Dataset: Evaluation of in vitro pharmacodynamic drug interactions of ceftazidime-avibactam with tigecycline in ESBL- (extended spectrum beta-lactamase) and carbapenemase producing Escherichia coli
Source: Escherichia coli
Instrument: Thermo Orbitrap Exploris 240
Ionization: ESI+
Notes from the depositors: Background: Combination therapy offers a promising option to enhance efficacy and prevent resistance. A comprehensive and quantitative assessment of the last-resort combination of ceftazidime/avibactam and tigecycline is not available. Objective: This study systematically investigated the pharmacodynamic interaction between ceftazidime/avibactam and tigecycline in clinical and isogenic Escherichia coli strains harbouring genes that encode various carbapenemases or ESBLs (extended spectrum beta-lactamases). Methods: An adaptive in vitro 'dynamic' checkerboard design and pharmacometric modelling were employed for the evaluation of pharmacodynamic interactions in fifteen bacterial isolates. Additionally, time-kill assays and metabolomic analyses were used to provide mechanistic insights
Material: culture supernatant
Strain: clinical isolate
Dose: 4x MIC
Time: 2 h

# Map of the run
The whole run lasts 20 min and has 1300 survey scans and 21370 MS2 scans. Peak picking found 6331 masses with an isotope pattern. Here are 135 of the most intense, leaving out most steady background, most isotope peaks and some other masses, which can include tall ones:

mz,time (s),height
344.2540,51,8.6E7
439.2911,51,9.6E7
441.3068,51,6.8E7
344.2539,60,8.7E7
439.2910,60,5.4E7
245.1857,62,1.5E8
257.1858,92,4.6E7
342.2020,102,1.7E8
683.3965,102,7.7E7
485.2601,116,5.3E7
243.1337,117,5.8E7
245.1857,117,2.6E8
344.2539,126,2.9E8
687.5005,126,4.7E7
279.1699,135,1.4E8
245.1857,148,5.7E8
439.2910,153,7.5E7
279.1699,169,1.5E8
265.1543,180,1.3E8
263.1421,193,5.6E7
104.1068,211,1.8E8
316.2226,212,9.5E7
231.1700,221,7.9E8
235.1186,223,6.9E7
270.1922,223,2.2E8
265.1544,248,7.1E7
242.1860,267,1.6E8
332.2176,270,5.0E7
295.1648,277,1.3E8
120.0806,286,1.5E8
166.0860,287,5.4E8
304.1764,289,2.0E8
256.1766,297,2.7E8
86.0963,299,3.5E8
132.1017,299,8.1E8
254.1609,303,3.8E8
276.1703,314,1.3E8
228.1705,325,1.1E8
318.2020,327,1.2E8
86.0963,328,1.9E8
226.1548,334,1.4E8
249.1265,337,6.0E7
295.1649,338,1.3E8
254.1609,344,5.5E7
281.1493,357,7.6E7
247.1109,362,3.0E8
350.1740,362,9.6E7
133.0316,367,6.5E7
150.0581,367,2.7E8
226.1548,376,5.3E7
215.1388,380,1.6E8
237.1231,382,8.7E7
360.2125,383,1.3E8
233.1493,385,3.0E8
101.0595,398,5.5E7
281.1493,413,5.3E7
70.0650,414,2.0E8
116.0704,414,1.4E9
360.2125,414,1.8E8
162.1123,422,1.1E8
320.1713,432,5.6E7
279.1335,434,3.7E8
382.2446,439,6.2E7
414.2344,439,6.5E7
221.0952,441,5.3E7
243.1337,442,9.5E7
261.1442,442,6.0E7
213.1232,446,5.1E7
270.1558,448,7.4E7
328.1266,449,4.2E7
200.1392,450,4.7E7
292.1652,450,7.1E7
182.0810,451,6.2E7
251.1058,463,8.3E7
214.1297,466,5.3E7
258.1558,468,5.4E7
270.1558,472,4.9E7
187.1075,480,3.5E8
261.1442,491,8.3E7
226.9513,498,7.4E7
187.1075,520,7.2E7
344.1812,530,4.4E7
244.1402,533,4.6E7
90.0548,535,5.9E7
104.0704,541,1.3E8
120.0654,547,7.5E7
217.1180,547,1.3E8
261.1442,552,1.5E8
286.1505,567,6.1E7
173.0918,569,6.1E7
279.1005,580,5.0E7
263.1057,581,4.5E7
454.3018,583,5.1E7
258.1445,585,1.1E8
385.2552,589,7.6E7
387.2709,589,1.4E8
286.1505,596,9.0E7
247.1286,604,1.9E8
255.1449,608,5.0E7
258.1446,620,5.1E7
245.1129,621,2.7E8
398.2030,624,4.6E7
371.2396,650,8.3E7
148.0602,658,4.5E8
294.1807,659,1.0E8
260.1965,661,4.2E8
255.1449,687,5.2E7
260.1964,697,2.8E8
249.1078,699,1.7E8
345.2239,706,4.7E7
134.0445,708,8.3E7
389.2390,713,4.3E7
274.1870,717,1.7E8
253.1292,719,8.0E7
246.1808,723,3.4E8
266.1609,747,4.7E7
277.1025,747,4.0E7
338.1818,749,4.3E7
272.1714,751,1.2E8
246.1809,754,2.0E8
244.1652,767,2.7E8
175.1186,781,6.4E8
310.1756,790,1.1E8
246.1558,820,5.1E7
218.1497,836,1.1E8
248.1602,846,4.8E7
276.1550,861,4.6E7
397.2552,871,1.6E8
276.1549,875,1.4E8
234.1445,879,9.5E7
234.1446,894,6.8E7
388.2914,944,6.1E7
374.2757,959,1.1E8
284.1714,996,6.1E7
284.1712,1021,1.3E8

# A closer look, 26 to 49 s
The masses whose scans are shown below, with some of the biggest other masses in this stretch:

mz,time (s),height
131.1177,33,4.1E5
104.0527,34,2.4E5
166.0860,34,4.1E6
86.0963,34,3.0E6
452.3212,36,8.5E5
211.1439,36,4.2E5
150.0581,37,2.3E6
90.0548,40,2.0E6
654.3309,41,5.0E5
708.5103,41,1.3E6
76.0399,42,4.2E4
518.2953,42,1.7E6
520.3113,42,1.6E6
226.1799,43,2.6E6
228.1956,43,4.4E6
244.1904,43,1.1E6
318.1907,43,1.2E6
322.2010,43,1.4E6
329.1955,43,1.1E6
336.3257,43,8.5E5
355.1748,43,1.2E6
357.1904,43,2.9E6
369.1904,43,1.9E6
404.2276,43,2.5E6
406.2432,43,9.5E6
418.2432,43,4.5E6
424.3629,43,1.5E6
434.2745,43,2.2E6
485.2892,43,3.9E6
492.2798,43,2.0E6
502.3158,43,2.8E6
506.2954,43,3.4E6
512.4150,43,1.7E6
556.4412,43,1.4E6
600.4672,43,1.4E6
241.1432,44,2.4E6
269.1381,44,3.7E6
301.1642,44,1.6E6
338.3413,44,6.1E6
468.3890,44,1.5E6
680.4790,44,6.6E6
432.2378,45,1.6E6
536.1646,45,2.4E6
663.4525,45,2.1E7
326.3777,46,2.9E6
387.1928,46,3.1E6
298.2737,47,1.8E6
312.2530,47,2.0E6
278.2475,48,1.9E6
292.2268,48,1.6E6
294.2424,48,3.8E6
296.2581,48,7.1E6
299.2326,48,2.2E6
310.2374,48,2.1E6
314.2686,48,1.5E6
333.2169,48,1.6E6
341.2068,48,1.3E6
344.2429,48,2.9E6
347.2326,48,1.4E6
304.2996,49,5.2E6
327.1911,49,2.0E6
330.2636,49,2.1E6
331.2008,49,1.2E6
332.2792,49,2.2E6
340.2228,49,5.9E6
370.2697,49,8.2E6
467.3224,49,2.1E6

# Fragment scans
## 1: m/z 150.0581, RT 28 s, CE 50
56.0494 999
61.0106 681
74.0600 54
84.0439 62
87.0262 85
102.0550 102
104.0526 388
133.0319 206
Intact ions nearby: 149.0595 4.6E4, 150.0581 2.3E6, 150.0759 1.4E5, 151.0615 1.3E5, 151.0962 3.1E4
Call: Putatively Methionine (C5H11NO2S, [M+H]+): CSCCC(N)C(=O)O.
Peaks: 56.0494: C3H6N+ (C2H6O2S lost); 61.0106: C2H5S+ (C3H7NO2 lost); 74.0600: C3H8NO+ (C2H4OS lost); 84.0439: C4H6NO+; 87.0262: C4H7S+ (CH5NO2 lost); 102.0550: C4H8NO2+ (CH4S lost); 104.0526: C4H10NS+ (CH2O2 lost); 133.0319: C5H9O2S+ (NH3 lost)

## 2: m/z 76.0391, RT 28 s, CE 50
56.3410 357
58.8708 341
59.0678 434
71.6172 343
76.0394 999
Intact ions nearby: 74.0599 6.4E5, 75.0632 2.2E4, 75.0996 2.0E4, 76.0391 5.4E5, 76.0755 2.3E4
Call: Ion formula probably C2H6NO2+. This scan alone may not settle the call. Some main peaks are unassigned, so the spectrum may be mixed.

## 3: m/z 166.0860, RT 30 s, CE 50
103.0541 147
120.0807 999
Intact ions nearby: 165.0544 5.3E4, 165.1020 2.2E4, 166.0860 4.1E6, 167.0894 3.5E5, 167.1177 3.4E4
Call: [M+H]+, C9H11NO2, C(=O)(O)C(N)Cc1ccccc1, Phenylalanine [level 2] Regioisomers cannot be ruled out by MS2.
Peaks: 103.0541: C8H7+ (CH5NO2 lost); 120.0807: C8H10N+ (CH2O2 lost)

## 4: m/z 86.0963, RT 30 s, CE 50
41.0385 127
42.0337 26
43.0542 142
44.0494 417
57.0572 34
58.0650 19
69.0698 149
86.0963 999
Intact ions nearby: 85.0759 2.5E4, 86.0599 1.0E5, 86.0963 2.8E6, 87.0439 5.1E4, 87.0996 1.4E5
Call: The ion is C5H12N+. Possibly formed in the source. (p = 1.00).
Peaks: 41.0385: C3H5+ (C2H7N lost); 42.0337: C2H4N+ (C3H8 lost); 43.0542: C3H7+ (C2H5N lost); 44.0494: C2H6N+ (C3H6 lost); 58.0650: C3H8N+ (C2H4 lost); 69.0698: C5H9+ (NH3 lost); 86.0963: precursor

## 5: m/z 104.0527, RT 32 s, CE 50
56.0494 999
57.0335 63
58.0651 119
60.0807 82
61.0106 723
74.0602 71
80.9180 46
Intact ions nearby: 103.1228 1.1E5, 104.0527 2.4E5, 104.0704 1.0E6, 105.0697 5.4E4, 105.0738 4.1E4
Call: C4H10NS+; most likely C4H9NS as [M+H]+. No structure assigned. (p = 0.93).
Ranked candidates for C4H9NS [M+H]+: 0.17 CSCCC=N (in silico); 0.10 1-(methylsulfanylmethyl)aziridine, CSCN1CC1; 0.05 N-(methylsulfanylmethyl)ethenamine, C=CNCSC; 0.68 other
Peaks: 56.0494: C3H6N+ (CH4S lost); 58.0651: C3H8N+ (CH2S lost); 60.0807: C3H10N+ (CS lost); 61.0106: C2H5S+ (C2H5N lost)

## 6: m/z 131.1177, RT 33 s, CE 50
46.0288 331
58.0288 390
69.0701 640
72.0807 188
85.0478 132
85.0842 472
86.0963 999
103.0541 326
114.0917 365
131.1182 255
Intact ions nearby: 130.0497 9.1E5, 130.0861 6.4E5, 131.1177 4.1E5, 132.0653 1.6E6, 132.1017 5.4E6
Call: C6H15N2O+; most likely C6H14N2O as [M+H]+. No structure assigned. (p = 0.97). Class: Carboxylic acids and derivatives.
Ranked candidates for C6H14N2O [M+H]+: 0.45 N-(5-aminopentyl)formamide, NCCCCCNC=O; 0.55 other
Peaks: 46.0288: CH4NO+ (C5H11N lost); 58.0288: C2H4NO+ (C4H11N lost); 69.0701: C5H9+ (CH6N2O lost); 72.0807: C4H10N+ (C2H5NO lost); 86.0963: C5H12N+ (CH3NO lost); 114.0917: C6H12NO+ (NH3 lost); 131.1182: precursor

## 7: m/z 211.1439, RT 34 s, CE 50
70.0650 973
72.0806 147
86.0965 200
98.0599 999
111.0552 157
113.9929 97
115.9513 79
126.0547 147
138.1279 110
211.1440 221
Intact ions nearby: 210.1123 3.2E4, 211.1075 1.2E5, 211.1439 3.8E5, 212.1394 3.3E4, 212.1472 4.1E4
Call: The ion is C11H19N2O2+. (p = 1.00). Class: Carboxylic acids and derivatives.
Peaks: 70.0650: C4H8N+ (C7H11NO2 lost); 72.0806: C4H10N+ (C7H9NO2 lost); 86.0965: C5H12N+ (C6H7NO2 lost); 98.0599: C5H8NO+ (C6H11NO lost); 111.0552: C5H7N2O+ (C6H12O lost); 126.0547: C6H8NO2+ (C5H11N lost); 138.1279: C9H16N+ (C2H3NO2 lost); 211.1440: precursor

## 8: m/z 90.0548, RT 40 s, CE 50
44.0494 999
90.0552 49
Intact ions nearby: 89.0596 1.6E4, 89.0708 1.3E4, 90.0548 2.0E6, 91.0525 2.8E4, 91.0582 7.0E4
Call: The ion is C3H8NO2+. (p = 1.00).
Ranked candidates for C3H7NO2 [M+H]+: 0.05 Alanine, CC(N)C(=O)O; 0.04 Sarcosine, CNCC(=O)O; 0.03 beta-Alanine, NCCC(=O)O; 0.88 other
Peaks: 44.0494: C2H6N+ (CH2O2 lost); 90.0552: precursor

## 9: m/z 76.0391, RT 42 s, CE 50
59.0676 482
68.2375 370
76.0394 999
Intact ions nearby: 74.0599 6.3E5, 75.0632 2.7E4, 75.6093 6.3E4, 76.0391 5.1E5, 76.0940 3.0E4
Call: Ion formula probably C2H6NO2+. This scan alone may not settle the call.

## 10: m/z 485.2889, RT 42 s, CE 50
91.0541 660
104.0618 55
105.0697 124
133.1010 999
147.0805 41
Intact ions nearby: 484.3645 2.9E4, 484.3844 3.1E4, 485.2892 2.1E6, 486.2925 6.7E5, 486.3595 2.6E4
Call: [M+H]+ of C29H40O6, probably CCCc1ccc(C2OC(C(O)CO)C3OC(c4ccc(CCC)cc4)OC(CCC)C3O2)cc1. (p = 0.82).
Ranked candidates for C29H40O6 [M+H]+: 0.82 CCCc1ccc(C2OC(C(O)CO)C3OC(c4ccc(CCC)cc4)OC(CCC)C3O2)cc1; 0.18 other
Peaks: 91.0541: C7H7+ benzyl/tropylium; 105.0697: C8H9+; 133.1010: C10H13+; 147.0805: C10H11O+

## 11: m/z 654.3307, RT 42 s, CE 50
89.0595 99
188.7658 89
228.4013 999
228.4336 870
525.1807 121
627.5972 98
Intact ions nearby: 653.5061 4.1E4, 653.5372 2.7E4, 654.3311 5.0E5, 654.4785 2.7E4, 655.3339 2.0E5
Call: Ion formula probably C33H54NO8P2+. This scan alone may not settle the call. Some main peaks are unassigned, so the spectrum may be mixed.

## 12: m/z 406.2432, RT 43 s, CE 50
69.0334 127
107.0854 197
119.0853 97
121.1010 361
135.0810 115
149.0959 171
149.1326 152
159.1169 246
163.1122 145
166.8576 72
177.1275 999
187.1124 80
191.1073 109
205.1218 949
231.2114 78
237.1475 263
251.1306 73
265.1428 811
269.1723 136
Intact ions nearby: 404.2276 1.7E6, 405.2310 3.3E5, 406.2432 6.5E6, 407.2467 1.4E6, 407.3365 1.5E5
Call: C19H36NO8+; most likely C19H32O8 as [M+NH4]+. No structure assigned. (p = 0.76). Class: Carboxylic acids and derivatives.
Peaks: 69.0334: C4H5O+; 107.0854: C8H11+; 119.0853: C9H11+; 121.1010: C9H13+; 135.0810: C9H11O+; 149.0959: C10H13O+; 149.1326: C11H17+; 159.1169: C12H15+; 163.1122: C11H15O+; 177.1275: C12H17O+; 187.1124: C13H15O+; 191.1073: C12H15O2+; 205.1218: C13H17O2+; 231.2114: C17H27+

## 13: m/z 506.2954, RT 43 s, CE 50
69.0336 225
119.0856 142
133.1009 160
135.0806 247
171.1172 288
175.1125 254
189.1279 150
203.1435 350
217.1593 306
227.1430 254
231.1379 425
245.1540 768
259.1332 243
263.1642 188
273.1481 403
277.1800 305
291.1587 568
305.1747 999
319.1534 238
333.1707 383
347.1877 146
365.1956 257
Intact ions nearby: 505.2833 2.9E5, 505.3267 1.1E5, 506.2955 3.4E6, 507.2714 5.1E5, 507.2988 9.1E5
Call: Low-mass fragments fit 135.0806 C9H11O+, 133.1009 C10H13+, 119.0856 C9H11+, 69.0336 C4H5O+.

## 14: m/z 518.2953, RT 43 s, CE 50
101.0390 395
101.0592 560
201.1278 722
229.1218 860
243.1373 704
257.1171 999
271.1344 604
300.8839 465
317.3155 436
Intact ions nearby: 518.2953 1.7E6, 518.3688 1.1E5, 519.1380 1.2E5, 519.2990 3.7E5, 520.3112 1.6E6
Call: Ion formula probably C25H44NO10+. This scan alone may not settle the call. (p = 0.87).
Peaks: 101.0390: C8H5+; 101.0592: C5H9O2+; 201.1278: C14H17O+; 229.1218: C15H17O2+; 243.1373: C16H19O2+; 257.1171: C16H17O3+; 271.1344: C20H17N+•

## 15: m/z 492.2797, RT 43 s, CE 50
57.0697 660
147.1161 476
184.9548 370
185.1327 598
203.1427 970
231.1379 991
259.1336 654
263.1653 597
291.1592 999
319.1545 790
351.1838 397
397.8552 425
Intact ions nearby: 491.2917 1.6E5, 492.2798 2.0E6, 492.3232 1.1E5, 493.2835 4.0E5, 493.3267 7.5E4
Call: Ion formula probably C22H39N5NaO6+. Another ion of the same compound would help confirm this. (p = 0.68).
Peaks: 57.0697: C4H9+; 147.1161: C11H15+; 185.1327: C14H17+; 203.1427: C14H19O+; 231.1379: C15H19O2+; 259.1336: C16H19O3+; 291.1592: C17H23O4+; 319.1545: C18H23O5+

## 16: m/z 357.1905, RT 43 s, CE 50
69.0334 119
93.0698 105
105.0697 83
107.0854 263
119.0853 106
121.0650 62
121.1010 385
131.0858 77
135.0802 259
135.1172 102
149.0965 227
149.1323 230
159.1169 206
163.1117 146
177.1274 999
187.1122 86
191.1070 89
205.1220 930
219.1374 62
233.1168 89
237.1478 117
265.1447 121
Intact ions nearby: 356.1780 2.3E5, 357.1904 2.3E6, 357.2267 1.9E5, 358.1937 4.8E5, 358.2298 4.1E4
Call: C18H29O7+; most likely C18H28O7 as [M+H]+. No structure assigned. (p = 0.94).
Peaks: 69.0334: C4H5O+; 93.0698: C7H9+; 105.0697: C8H9+; 107.0854: C8H11+; 119.0853: C9H11+; 121.0650: C8H9O+; 121.1010: C9H13+; 131.0858: C10H11+; 135.0802: C9H11O+; 135.1172: C10H15+; 149.0965: C10H13O+; 149.1323: C11H17+; 159.1169: C12H15+ (C6H14O7 lost); 163.1117: C11H15O+ (C7H14O6 lost); 177.1274: C12H17O+ (C6H12O6 lost); 187.1122: C13H15O+; 191.1070: C12H15O2+ (C6H14O5 lost); 205.1220: C13H17O2+ (C5H12O5 lost); 219.1374: C14H19O2+ (C4H10O5 lost); 237.1478: C14H21O3+ (C4H8O4 lost)

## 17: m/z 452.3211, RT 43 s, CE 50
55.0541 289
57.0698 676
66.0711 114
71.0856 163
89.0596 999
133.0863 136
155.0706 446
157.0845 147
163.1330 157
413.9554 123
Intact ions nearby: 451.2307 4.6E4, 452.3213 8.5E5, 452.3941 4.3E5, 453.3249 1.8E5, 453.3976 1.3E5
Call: Likely Bis[2-(2-butoxyethoxy)ethyl] hexandioate, CCCCOCCOCCOC(=O)CCCCC(=O)OCCOCCOCCCC or a close isomer (C22H42O8, [M+NH4]+). (p = 0.90).
Ranked candidates for C22H42O8 [M+NH4]+: 0.39 Bis[2-(2-butoxyethoxy)ethyl] hexandioate, CCCCOCCOCCOC(=O)CCCCC(=O)OCCOCCOCCCC; 0.61 other
Peaks: 55.0541: C4H7+; 57.0698: C4H9+; 71.0856: C5H11+; 89.0596: C4H9O2+; 133.0863: C6H13O3+; 155.0706: C8H11O3+; 163.1330: C8H19O3+

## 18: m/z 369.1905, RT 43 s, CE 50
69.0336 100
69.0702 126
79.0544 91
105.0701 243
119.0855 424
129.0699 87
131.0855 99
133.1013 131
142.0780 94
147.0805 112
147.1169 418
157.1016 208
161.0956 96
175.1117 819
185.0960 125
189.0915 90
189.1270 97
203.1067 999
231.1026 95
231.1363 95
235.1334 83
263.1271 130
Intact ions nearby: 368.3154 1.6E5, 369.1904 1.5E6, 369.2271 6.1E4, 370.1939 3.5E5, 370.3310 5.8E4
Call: C19H29O7+; most likely C19H28O7 as [M+H]+. No structure assigned. (p = 0.93).
Peaks: 69.0336: C4H5O+; 69.0702: C5H9+; 79.0544: C6H7+; 105.0701: C8H9+; 119.0855: C9H11+; 129.0699: C10H9+; 131.0855: C10H11+; 133.1013: C10H13+; 147.0805: C10H11O+; 147.1169: C11H15+; 157.1016: C12H13+; 161.0956: C11H13O+; 175.1117: C12H15O+ (C7H14O6 lost); 185.0960: C13H13O+; 189.0915: C12H13O2+ (C7H16O5 lost); 189.1270: C13H17O+ (C6H12O6 lost); 203.1067: C13H15O2+ (C6H14O5 lost); 235.1334: C14H19O3+ (C5H10O4 lost); 263.1271: C15H19O4+ (C4H10O3 lost)

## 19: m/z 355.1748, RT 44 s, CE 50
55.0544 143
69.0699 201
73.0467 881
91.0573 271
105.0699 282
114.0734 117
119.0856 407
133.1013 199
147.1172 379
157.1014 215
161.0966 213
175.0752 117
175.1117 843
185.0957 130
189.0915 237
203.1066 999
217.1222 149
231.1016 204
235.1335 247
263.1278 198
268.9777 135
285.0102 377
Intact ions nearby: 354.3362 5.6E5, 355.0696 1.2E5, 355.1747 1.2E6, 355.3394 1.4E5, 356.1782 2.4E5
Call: C18H27O7+; most likely C18H26O7 as [M+H]+. No structure assigned. (p = 0.96).
Peaks: 55.0544: C4H7+; 69.0699: C5H9+; 105.0699: C8H9+; 119.0856: C9H11+; 133.1013: C10H13+; 147.1172: C11H15+; 157.1014: C12H13+ (C6H14O7 lost); 161.0966: C11H13O+ (C7H14O6 lost); 175.0752: C11H11O2+ (C7H16O5 lost); 175.1117: C12H15O+ (C6H12O6 lost); 185.0957: C13H13O+; 189.0915: C12H13O2+ (C6H14O5 lost); 203.1066: C13H15O2+ (C5H12O5 lost); 217.1222: C14H17O2+ (C4H10O5 lost); 235.1335: C14H19O3+ (C4H8O4 lost); 263.1278: C15H19O4+ (C3H8O3 lost)

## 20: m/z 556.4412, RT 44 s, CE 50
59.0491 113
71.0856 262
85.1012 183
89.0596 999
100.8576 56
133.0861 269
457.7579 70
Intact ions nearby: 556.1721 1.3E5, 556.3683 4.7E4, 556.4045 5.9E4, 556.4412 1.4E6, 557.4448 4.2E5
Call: Likely Octaethylene glycol monododecyl ether, CCCCCCCCCCCCOCCOCCOCCOCCOCCOCCOCCOCCO or a close isomer (C28H58O9, [M+NH4]+). (p = 0.72). Class: Organooxygen compounds.
Peaks: 59.0491: C3H7O+; 71.0856: C5H11+; 85.1012: C6H13+; 89.0596: C4H9O2+; 133.0861: C6H13O3+

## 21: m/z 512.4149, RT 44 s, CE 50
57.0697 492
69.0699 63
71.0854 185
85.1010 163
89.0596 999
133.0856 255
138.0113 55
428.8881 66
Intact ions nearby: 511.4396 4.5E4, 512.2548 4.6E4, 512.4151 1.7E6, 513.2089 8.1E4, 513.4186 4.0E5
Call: Tentatively Dodecylheptaglycol, CCCCCCCCCCCCOCCOCCOCCOCCOCCOCCOCCO or a related isomer (C26H54O8, [M+NH4]+). (p = 0.52). Class: Organooxygen compounds.
Peaks: 57.0697: C4H9+; 69.0699: C5H9+; 71.0854: C5H11+; 85.1010: C6H13+; 89.0596: C4H9O2+; 133.0856: C6H13O3+

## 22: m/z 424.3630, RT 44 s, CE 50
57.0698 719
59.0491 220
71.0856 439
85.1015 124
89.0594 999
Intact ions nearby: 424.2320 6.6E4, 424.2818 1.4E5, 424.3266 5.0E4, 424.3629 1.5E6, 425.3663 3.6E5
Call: C22H50NO6+; most likely C22H46O6 as [M+NH4]+. No structure assigned. (p = 0.85). Class: Organooxygen compounds.
Peaks: 57.0698: C4H9+; 59.0491: C3H7O+; 71.0856: C5H11+; 85.1015: C6H13+

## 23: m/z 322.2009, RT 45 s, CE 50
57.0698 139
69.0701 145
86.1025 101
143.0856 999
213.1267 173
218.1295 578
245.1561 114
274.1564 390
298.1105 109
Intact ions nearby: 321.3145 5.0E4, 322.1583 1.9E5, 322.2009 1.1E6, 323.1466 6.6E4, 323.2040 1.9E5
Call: C18H28NO4+; most likely C18H24O4 as [M+NH4]+. No structure assigned. (p = 0.90).
Peaks: 57.0698: C4H9+; 69.0701: C5H9+; 143.0856: C11H11+ (C7H17NO4 lost); 213.1267: C15H17O+; 218.1295: C14H18O2+•; 274.1564: C17H22O3+•

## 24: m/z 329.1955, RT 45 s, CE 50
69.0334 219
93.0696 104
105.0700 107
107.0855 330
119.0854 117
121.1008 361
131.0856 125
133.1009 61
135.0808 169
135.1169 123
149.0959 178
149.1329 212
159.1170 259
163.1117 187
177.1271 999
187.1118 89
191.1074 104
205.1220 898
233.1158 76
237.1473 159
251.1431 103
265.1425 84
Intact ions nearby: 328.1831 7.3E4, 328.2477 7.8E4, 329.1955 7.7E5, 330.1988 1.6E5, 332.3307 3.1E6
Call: C17H29O6+; most likely C17H28O6 as [M+H]+. No structure assigned. (p = 0.94).
Peaks: 69.0334: C4H5O+; 93.0696: C7H9+; 105.0700: C8H9+; 107.0855: C8H11+; 119.0854: C9H11+; 121.1008: C9H13+; 131.0856: C10H11+; 133.1009: C10H13+ (C7H16O6 lost); 135.0808: C9H11O+ (C8H18O5 lost); 135.1169: C10H15+ (C7H14O6 lost); 149.0959: C10H13O+ (C7H16O5 lost); 149.1329: C11H17+ (C6H12O6 lost); 159.1170: C12H15+; 163.1117: C11H15O+ (C6H14O5 lost); 177.1271: C12H17O+ (C5H12O5 lost); 265.1425: C15H21O4+

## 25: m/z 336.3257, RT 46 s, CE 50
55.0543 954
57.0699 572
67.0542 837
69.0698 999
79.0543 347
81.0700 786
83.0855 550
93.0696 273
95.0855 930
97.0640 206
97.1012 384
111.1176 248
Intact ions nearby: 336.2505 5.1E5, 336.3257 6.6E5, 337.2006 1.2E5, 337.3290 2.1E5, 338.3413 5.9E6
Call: The ion is C22H42NO+. (p = 0.99).
Peaks: 55.0543: C4H7+; 57.0699: C4H9+; 67.0542: C5H7+; 69.0698: C5H9+; 79.0543: C6H7+; 81.0700: C6H9+; 83.0855: C6H11+; 93.0696: C7H9+; 95.0855: C7H11+; 97.0640: C6H9O+; 97.1012: C7H13+; 111.1176: C8H15+

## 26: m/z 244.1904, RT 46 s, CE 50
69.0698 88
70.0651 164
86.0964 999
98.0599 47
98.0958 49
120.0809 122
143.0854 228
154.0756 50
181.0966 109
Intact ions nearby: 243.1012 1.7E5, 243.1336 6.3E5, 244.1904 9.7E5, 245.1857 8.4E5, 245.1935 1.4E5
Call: C13H26NO3+; most likely C13H25NO3 as [M+H]+. No structure assigned. (p = 0.91).
Peaks: 69.0698: C5H9+ (C8H17NO3 lost); 70.0651: C4H8N+ (C9H18O3 lost); 86.0964: C5H12N+ (C8H14O3 lost); 98.0599: C5H8NO+ (C8H18O2 lost); 98.0958: C6H12N+ (C7H14O3 lost); 120.0809: C8H10N+

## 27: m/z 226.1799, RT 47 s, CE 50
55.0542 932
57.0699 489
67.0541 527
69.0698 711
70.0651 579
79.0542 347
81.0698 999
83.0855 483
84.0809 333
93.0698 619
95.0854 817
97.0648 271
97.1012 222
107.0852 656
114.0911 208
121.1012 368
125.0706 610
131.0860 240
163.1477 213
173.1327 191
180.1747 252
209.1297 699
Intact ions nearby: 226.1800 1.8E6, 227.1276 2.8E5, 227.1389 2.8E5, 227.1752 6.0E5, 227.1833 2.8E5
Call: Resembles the [M+H-H2O]+ spectrum of FA 13:1;O2 (m/z 227.1642); the precursor differs by +HN -O. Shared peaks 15, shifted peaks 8. Ion formula C13H24NO2+. Treat the relationship as a lead only.
Peaks: 55.0542: C4H7+ (C9H17NO2 lost); 57.0699: C4H9+ (C9H15NO2 lost); 67.0541: C5H7+ (C8H17NO2 lost); 69.0698: C5H9+ (C8H15NO2 lost); 70.0651: C4H8N+ (C9H16O2 lost); 79.0542: C6H7+ (C7H17NO2 lost); 81.0698: C6H9+ (C7H15NO2 lost); 83.0855: C6H11+ (C7H13NO2 lost); 84.0809: C5H10N+ (C8H14O2 lost); 93.0698: C7H9+ (C6H15NO2 lost); 95.0854: C7H11+ (C6H13NO2 lost); 97.0648: C6H9O+ (C7H15NO lost); 97.1012: C7H13+ (C6H11NO2 lost); 107.0852: C8H11+ (C5H13NO2 lost); 114.0911: C6H12NO+ (C7H12O lost); 121.1012: C9H13+ (C4H11NO2 lost); 163.1477: C12H19+ (CH5NO2 lost); 180.1747: C12H22N+ (CH2O2 lost)

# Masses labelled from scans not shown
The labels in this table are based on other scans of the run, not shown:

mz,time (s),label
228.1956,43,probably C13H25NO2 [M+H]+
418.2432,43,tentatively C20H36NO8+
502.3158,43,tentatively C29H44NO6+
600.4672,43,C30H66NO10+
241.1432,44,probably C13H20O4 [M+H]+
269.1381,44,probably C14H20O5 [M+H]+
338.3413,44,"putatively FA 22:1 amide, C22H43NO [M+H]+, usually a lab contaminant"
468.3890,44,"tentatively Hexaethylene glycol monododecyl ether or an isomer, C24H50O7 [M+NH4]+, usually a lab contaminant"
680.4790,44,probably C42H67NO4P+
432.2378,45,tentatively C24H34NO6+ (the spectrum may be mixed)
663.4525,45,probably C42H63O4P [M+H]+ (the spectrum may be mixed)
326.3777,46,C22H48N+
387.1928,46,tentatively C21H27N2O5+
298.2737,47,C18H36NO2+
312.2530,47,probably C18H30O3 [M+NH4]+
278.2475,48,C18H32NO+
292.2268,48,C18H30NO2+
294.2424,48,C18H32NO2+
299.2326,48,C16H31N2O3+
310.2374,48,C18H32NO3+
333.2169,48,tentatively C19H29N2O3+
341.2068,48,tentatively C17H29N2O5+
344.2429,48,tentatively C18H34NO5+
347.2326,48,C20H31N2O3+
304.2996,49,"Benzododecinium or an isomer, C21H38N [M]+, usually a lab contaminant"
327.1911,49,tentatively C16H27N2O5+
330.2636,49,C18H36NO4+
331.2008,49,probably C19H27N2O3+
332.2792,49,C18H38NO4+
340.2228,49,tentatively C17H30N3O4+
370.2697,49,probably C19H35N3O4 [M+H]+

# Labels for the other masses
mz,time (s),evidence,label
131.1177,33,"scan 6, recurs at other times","probably C6H14N2O [M+H]+ (perhaps background, or a peak's tail)"
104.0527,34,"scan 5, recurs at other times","probably C4H9NS [M+H]+ (perhaps background, or a peak's tail)"
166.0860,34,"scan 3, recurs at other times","putatively Phenylalanine, C9H11NO2 [M+H]+ (perhaps background, or a peak's tail)"
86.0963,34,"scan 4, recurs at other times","C5H12N+ (perhaps background, or a peak's tail)"
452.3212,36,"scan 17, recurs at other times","likely Bis[2-(2-butoxyethoxy)ethyl] hexandioate or an isomer, C22H42O8 [M+NH4]+, usually a lab contaminant (perhaps background, or a peak's tail)"
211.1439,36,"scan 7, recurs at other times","C11H19N2O2+ (perhaps background, or a peak's tail)"
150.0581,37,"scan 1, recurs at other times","putatively Methionine, C5H11NO2S [M+H]+ (perhaps background, or a peak's tail)"
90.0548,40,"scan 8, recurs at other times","C3H8NO2+ (perhaps background, or a peak's tail)"
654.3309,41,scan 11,tentatively C33H54NO8P2+ (the spectrum may be mixed)
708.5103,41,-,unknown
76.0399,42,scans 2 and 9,tentatively C2H6NO2+ (the spectrum may be mixed)
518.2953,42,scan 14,tentatively C25H44NO10+
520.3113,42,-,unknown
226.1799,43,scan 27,C13H24NO2+
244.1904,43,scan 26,probably C13H25NO3 [M+H]+
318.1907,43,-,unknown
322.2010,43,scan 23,probably C18H24O4 [M+NH4]+
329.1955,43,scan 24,probably C17H28O6 [M+H]+
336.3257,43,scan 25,C22H42NO+
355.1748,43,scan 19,probably C18H26O7 [M+H]+
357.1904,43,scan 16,probably C18H28O7 [M+H]+
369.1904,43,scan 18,probably C19H28O7 [M+H]+
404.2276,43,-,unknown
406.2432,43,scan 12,probably C19H32O8 [M+NH4]+
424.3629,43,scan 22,probably C22H46O6 [M+NH4]+
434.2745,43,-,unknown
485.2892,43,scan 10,"likely CCCc1ccc(C2OC(C(O)CO)C3OC(c4ccc(CCC)cc4)OC(CCC)C3O2)cc1, C29H40O6 [M+H]+"
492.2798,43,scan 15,tentatively C22H39N5NaO6+
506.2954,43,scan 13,unknown
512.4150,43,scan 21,"tentatively Dodecylheptaglycol or an isomer, C26H54O8 [M+NH4]+, usually a lab contaminant"
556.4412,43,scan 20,"likely Octaethylene glycol monododecyl ether or an isomer, C28H58O9 [M+NH4]+, usually a lab contaminant"
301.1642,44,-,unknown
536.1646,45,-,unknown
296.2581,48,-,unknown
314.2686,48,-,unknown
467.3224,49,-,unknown